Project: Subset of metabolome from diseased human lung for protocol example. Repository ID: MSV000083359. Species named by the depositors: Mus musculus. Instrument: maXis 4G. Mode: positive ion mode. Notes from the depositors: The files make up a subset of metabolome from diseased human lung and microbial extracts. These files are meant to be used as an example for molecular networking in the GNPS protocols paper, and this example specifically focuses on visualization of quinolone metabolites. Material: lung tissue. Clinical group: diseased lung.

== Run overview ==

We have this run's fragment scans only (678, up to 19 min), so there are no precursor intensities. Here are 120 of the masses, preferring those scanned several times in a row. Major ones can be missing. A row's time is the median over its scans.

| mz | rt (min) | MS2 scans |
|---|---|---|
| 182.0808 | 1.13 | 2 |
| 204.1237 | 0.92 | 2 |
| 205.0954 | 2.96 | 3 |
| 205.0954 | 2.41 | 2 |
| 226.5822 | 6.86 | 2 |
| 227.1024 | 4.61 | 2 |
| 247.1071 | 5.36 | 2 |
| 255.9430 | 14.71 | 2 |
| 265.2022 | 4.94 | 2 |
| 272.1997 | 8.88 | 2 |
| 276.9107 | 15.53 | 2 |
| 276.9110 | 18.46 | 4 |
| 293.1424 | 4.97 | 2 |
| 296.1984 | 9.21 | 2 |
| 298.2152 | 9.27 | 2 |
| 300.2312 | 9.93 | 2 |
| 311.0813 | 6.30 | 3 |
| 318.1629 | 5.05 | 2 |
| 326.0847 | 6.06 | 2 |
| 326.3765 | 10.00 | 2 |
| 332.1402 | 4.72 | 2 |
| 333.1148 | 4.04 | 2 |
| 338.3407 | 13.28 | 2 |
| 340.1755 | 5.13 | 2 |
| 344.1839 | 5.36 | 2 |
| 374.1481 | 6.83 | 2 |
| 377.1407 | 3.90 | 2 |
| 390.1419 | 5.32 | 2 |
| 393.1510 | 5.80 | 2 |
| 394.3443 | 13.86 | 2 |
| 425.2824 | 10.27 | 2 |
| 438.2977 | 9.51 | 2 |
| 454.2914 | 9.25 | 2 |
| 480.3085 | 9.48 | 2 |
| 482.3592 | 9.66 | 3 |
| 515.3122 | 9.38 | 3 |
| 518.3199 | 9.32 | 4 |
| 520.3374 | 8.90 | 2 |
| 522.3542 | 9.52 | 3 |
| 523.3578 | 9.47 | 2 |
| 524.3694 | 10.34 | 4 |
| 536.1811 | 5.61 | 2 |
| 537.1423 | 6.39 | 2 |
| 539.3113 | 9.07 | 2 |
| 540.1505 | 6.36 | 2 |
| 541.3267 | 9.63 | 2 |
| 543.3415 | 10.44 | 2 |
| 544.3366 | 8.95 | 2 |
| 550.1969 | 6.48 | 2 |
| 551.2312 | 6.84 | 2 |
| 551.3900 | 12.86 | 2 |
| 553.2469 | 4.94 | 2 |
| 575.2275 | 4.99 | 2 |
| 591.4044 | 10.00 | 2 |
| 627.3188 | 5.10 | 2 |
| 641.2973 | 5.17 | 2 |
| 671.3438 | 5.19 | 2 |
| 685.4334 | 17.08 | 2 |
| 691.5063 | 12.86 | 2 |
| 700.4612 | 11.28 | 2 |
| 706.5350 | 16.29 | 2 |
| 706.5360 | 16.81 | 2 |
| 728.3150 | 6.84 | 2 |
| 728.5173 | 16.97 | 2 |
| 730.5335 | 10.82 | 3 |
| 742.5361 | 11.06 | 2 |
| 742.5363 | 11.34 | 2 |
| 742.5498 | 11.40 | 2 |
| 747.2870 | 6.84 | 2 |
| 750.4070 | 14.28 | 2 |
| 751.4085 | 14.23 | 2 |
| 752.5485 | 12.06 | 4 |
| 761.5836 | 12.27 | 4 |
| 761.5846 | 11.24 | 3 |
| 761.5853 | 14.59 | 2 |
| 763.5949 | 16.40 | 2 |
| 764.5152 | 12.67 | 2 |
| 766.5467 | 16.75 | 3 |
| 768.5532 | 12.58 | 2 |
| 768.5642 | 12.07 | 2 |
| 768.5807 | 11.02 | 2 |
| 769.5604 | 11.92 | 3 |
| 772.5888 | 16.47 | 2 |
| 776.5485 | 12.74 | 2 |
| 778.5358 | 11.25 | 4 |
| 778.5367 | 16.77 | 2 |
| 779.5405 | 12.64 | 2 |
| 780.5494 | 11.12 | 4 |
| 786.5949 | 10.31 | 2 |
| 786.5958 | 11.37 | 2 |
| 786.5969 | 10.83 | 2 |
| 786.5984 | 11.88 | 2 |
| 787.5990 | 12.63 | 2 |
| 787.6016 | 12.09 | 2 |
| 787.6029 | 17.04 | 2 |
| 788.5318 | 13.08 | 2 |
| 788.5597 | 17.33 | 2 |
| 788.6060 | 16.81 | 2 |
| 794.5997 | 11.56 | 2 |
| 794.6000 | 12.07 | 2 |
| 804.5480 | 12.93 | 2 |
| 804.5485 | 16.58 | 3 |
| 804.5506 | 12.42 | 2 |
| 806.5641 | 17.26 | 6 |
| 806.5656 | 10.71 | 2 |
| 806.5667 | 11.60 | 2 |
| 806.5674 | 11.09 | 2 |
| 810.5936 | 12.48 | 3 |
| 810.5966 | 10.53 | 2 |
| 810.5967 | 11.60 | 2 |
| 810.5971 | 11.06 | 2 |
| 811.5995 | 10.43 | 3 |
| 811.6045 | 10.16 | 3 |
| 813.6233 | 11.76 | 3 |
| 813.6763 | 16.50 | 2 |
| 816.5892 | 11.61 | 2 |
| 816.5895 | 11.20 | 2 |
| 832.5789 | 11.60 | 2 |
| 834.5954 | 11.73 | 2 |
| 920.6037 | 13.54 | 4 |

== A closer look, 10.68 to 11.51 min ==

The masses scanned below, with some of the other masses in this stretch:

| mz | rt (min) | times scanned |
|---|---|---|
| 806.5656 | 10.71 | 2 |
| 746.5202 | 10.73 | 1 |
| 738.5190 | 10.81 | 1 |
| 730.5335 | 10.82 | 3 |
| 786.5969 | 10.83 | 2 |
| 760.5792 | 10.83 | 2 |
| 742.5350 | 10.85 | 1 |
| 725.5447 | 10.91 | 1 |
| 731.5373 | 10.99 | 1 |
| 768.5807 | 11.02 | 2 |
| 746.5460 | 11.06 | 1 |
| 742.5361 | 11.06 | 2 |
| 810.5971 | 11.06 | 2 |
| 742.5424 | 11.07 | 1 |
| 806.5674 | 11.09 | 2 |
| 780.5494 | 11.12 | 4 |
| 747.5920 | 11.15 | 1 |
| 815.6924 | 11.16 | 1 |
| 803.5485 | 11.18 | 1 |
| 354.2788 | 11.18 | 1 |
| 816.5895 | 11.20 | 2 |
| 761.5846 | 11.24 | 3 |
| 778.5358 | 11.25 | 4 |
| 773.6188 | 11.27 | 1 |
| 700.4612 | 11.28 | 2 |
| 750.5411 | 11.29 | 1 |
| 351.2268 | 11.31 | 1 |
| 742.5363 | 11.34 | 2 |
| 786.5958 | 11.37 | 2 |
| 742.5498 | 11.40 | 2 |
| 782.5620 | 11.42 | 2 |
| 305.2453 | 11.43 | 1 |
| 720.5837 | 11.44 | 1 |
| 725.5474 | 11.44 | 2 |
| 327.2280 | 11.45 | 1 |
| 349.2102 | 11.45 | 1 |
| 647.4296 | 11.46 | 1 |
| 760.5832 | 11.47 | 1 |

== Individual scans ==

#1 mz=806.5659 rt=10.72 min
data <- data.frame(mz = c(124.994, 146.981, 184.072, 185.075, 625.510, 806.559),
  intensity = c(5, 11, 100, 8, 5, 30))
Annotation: C46H81NO8P+; most likely C46H80NO8P as [M+H]+. No structure assigned. Likely class: Glycerophospholipids.

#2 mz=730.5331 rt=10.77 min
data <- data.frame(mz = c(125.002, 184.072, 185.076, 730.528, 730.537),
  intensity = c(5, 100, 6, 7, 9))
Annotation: C40H77NO8P+; most likely C40H76NO8P as [M+H]+. No structure assigned. Likely class: Glycerophospholipids.

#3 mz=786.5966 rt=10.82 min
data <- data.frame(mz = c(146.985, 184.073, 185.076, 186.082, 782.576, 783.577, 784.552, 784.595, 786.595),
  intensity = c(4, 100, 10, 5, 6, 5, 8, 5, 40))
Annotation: Ion formula C44H85NO8P+; adduct and structure open. Likely class: Glycerophospholipids.
Peaks: 786.595 C44H85NO8P+ precursor; 146.985 C4H4O4P+

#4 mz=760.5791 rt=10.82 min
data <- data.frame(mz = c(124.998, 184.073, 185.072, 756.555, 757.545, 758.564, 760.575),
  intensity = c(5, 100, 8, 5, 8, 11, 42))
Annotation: Lipid: PC 34:1 (C42H82NO8P, [M+H]+).

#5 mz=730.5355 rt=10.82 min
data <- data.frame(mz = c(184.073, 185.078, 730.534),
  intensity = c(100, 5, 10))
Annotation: Lipid: PC 32:2 (C40H76NO8P, [M+H]+).

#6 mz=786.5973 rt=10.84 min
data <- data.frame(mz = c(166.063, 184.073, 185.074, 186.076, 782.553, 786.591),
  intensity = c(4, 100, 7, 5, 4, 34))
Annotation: Ion formula C44H85NO8P+; adduct and structure open. Likely class: Glycerophospholipids. A better scan would help confirm this.

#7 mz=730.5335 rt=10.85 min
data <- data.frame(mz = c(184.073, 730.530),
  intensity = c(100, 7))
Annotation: Ion formula C40H77NO8P+; adduct and structure open. Likely class: Glycerophospholipids.

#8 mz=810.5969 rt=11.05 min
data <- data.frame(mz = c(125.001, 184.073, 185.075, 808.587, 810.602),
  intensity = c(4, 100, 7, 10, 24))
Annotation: C46H85NO8P+; most likely C46H84NO8P as [M+H]+. No structure assigned. Likely class: Glycerophospholipids.
Peaks: 810.602 C46H85NO8P+ precursor; 125.001 C2H6O4P+

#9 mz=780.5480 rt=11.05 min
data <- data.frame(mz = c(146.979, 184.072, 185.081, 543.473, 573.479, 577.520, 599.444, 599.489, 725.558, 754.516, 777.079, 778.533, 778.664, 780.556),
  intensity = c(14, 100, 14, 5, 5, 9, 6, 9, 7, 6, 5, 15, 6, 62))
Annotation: C44H79NO8P+; most likely C44H78NO8P as [M+H]+. No structure assigned. Likely class: Glycerophospholipids.
Peaks: 780.556 C44H79NO8P+ precursor; 577.520 C37H69O4+; 185.081 C9H13O4+

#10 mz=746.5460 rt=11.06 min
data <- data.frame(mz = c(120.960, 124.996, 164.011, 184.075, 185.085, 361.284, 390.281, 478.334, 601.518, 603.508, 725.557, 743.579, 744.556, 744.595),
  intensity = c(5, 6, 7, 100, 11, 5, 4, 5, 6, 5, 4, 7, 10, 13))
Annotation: A weak lead: PC O-36:6, C44H78NO7P, [M+H-H2O]+.

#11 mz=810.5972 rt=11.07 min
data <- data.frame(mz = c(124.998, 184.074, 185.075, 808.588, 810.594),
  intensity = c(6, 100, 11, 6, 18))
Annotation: C46H85NO8P+; most likely C46H84NO8P as [M+H]+. No structure assigned. Likely class: Glycerophospholipids.
Peaks: 810.594 C46H85NO8P+ precursor; 124.998 C2H6O4P+

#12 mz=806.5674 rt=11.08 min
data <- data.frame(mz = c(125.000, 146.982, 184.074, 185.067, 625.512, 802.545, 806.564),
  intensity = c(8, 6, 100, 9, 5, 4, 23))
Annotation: C46H81NO8P+; most likely C46H80NO8P as [M+H]+. No structure assigned. Likely class: Glycerophospholipids.
Peaks: 806.564 C46H81NO8P+ precursor; 125.000 C2H6O4P+

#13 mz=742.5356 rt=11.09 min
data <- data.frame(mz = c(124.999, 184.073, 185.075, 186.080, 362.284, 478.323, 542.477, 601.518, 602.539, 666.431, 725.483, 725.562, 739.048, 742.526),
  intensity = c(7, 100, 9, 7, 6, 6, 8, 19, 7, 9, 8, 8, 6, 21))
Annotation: Ion formula C41H77NO8P+; adduct and structure open. Likely class: Glycerophospholipids.
Peaks: 601.518 C39H69O4+; 478.323 C24H49NO6P+; 124.999 C2H6O4P+

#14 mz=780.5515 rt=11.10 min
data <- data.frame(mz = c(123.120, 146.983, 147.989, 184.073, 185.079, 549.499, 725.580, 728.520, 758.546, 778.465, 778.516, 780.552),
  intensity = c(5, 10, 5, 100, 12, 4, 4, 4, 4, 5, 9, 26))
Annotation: C44H79NO8P+; most likely C44H78NO8P as [M+H]+. No structure assigned. Likely class: Glycerophospholipids.
Peaks: 780.552 C44H79NO8P+ precursor; 728.520 C40H75NO8P+ (C4H4 lost); 146.983 C4H4O4P+

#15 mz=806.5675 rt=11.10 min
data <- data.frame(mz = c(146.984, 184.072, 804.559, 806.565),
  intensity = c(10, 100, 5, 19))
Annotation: C46H81NO8P+; most likely C46H80NO8P as [M+H]+. No structure assigned.
Peaks: 146.984 C4H4O4P+

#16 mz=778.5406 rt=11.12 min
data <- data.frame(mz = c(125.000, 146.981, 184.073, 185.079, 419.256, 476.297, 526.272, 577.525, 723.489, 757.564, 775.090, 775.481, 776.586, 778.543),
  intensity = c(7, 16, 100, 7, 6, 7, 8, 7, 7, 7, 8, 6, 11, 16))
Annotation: C44H77NO8P+; most likely C44H76NO8P as [M+H]+. No structure assigned. Likely class: Glycerophospholipids.
Peaks: 778.543 C44H77NO8P+ precursor; 723.489 C41H72O8P+ (C3H5N lost); 185.079 C9H13O4+; 125.000 C2H6O4P+

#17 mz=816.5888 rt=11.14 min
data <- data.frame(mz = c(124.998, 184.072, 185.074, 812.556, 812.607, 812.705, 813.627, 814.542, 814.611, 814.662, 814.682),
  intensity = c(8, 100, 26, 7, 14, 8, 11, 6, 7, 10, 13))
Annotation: Level 3: PC O-40:8 | C48H82NO7P | [M+H]+. Sum composition; the individual chains are not resolved.
Peaks: 124.998 C2H6O4P+

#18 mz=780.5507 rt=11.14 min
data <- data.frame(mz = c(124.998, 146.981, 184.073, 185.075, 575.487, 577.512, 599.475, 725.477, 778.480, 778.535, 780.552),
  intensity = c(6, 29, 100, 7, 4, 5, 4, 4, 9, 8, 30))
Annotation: C44H79NO8P+; most likely C44H78NO8P as [M+H]+. No structure assigned. Likely class: Glycerophospholipids.

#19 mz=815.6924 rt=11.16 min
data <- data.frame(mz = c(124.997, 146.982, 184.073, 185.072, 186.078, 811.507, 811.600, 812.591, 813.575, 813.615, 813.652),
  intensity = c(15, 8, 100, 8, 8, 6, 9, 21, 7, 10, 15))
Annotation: C47H96N2O6P+; most likely C47H95N2O6P as [M+H]+. No structure assigned. Likely class: Sphingolipids.
Peaks: 146.982 C4H4O4P+; 124.997 C4HN2O3+

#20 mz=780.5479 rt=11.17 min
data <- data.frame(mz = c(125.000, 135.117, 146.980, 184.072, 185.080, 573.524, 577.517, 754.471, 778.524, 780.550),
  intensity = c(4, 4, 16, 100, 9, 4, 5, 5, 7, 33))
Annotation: C44H79NO8P+; most likely C44H78NO8P as [M+H]+. No structure assigned. Likely class: Glycerophospholipids.
Peaks: 780.550 C44H79NO8P+ precursor; 577.517 C37H69O4+; 573.524 C38H69O3+; 185.080 C9H13O4+; 135.117 C10H15+; 125.000 C2H6O4P+

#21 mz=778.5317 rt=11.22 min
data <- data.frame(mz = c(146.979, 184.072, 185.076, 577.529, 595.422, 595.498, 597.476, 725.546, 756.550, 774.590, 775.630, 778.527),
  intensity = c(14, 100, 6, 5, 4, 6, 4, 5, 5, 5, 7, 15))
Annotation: C44H77NO8P+; most likely C44H76NO8P as [M+H]+. No structure assigned. Likely class: Glycerophospholipids.

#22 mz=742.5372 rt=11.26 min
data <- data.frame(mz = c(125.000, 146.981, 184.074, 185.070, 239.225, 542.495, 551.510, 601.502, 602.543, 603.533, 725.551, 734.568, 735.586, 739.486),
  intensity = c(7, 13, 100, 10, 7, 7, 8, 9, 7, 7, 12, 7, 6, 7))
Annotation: C41H77NO8P+; most likely C41H76NO8P as [M+H]+. No structure assigned. Likely class: Glycerophospholipids.
Peaks: 603.533 C39H71O4+; 542.495 C36H64NO2+; 125.000 C2H6O4P+

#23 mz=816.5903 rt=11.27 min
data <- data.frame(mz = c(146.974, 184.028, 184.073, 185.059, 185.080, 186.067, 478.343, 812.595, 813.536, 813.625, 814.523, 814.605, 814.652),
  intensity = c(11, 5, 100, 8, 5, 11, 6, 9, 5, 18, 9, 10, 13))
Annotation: [M+H]+ of PC O-40:8, C48H82NO7P (rule-based lipid annotation). Sum composition; the individual chains are not resolved.
Peaks: 478.343 C28H49NO3P+; 185.080 C9H13O4+

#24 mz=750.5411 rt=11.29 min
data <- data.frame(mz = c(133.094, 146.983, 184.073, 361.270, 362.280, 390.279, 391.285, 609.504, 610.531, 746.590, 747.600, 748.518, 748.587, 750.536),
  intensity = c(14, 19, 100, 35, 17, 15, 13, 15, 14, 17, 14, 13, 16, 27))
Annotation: Ion formula probably C43H77NO7P+. Likely class: Glycerophospholipids.
Peaks: 750.536 C43H77NO7P+ precursor; 610.531 C37H73NO3P+; 391.285 C24H39O4+; 361.270 C23H37O3+; 146.983 C4H4O4P+

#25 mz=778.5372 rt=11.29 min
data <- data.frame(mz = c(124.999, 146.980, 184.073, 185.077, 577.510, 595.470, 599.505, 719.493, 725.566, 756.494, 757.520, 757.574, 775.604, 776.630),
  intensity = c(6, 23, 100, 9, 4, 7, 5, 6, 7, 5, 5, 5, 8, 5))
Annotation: C44H77NO8P+; most likely C44H76NO8P as [M+H]+. No structure assigned. Likely class: Glycerophospholipids.
Peaks: 719.493 C42H72O7P+ (C2H5NO lost); 599.505 C39H67O4+; 124.999 C2H6O4P+

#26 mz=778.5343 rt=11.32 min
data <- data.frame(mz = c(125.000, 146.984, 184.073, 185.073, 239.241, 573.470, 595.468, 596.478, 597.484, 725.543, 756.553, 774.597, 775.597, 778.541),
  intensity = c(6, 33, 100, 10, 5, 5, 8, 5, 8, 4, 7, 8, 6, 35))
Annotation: C44H77NO8P+; most likely C44H76NO8P as [M+H]+. No structure assigned. Likely class: Glycerophospholipids.
Peaks: 778.541 C44H77NO8P+ precursor; 146.984 C4H4O4P+; 125.000 C2H6O4P+

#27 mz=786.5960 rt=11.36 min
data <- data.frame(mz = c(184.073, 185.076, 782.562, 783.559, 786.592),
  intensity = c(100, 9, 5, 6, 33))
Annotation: Ion formula C44H85NO8P+; adduct and structure open. Likely class: Glycerophospholipids.

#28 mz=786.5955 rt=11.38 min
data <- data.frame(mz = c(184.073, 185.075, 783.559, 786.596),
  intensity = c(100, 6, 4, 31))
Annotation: Ion formula C44H85NO8P+; adduct and structure open. A better scan would help confirm this.

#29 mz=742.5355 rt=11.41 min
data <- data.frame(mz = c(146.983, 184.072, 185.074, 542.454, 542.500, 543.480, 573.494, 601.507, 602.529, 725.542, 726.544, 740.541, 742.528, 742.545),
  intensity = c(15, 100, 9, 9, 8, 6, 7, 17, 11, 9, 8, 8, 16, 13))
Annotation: C41H77NO8P+; most likely C41H76NO8P as [M+H]+. No structure assigned. Likely class: Glycerophospholipids. A better scan would help confirm this.
Peaks: 742.528 C41H77NO8P+ precursor; 543.480 C36H63O3+; 542.454 C35H60NO3+; 146.983 C4H4O4P+

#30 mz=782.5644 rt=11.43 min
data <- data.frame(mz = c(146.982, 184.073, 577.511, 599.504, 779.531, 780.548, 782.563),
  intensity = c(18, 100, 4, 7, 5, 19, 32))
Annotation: Ion formula C42H82NNaO8P+; adduct and structure open. Likely class: Glycerophospholipids.
Peaks: 782.563 C42H82NNaO8P+ precursor; 146.982 C2H5NaO4P+

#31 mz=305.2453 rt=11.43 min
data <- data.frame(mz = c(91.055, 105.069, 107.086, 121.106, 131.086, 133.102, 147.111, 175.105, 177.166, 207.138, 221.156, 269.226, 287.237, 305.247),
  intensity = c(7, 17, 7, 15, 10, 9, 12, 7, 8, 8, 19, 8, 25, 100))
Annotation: Ion formula C20H33O2+; adduct and structure open.

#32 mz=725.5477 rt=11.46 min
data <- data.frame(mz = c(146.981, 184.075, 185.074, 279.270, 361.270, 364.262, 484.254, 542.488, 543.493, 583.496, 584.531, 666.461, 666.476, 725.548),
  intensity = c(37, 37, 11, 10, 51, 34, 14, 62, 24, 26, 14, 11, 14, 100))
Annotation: Precursor loses C3H9N to 666.476, C2H8NO4P to 584.531.

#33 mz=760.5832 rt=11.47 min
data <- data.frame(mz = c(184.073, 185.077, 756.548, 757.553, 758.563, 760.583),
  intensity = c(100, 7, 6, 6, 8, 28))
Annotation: C42H83NO8P+; most likely C42H82NO8P as [M+H]+. No structure assigned. Likely class: Glycerophospholipids.

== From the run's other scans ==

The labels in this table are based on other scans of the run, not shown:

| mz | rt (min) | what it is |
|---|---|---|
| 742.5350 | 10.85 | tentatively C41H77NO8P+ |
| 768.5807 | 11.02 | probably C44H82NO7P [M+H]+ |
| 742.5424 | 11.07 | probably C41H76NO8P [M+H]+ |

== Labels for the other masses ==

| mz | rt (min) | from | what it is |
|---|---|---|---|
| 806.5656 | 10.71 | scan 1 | probably C46H80NO8P [M+H]+ |
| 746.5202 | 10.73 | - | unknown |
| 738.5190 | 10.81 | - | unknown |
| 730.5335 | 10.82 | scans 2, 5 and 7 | PC 32:2, C40H76NO8P [M+H]+ |
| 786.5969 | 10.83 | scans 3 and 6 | C44H85NO8P+ |
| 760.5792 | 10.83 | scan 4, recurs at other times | PC 34:1, C42H82NO8P [M+H]+ (perhaps background, or a peak's tail) |
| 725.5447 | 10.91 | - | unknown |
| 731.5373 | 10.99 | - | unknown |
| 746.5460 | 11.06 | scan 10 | tentatively PC O-36:6, C44H78NO7P [M+H-H2O]+ |
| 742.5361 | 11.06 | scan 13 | C41H77NO8P+ |
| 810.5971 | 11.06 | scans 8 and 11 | probably C46H84NO8P [M+H]+ |
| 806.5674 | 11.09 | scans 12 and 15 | probably C46H80NO8P [M+H]+ |
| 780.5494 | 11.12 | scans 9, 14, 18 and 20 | probably C44H78NO8P [M+H]+ |
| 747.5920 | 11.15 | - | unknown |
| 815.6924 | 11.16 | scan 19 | probably C47H95N2O6P [M+H]+ |
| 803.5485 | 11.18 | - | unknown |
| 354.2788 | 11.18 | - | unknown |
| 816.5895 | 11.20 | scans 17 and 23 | PC O-40:8, C48H82NO7P [M+H]+ |
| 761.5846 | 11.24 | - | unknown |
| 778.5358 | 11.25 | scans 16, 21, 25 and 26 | probably C44H76NO8P [M+H]+ |
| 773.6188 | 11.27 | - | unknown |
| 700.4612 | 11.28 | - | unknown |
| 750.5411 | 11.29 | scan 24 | tentatively C43H77NO7P+ |
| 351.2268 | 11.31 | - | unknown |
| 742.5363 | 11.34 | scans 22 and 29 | probably C41H76NO8P [M+H]+ |
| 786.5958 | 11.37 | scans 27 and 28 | C44H85NO8P+ |
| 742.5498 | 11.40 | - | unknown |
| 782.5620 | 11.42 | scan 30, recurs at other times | C42H82NNaO8P+ (perhaps background, or a peak's tail) |
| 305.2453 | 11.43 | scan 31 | probably C20H33O2+ |
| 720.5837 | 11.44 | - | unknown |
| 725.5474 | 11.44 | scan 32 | unknown |
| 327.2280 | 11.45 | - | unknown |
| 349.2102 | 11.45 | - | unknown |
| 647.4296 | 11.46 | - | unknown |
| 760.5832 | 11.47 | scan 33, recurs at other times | probably C42H82NO8P [M+H]+ (perhaps background, or a peak's tail) |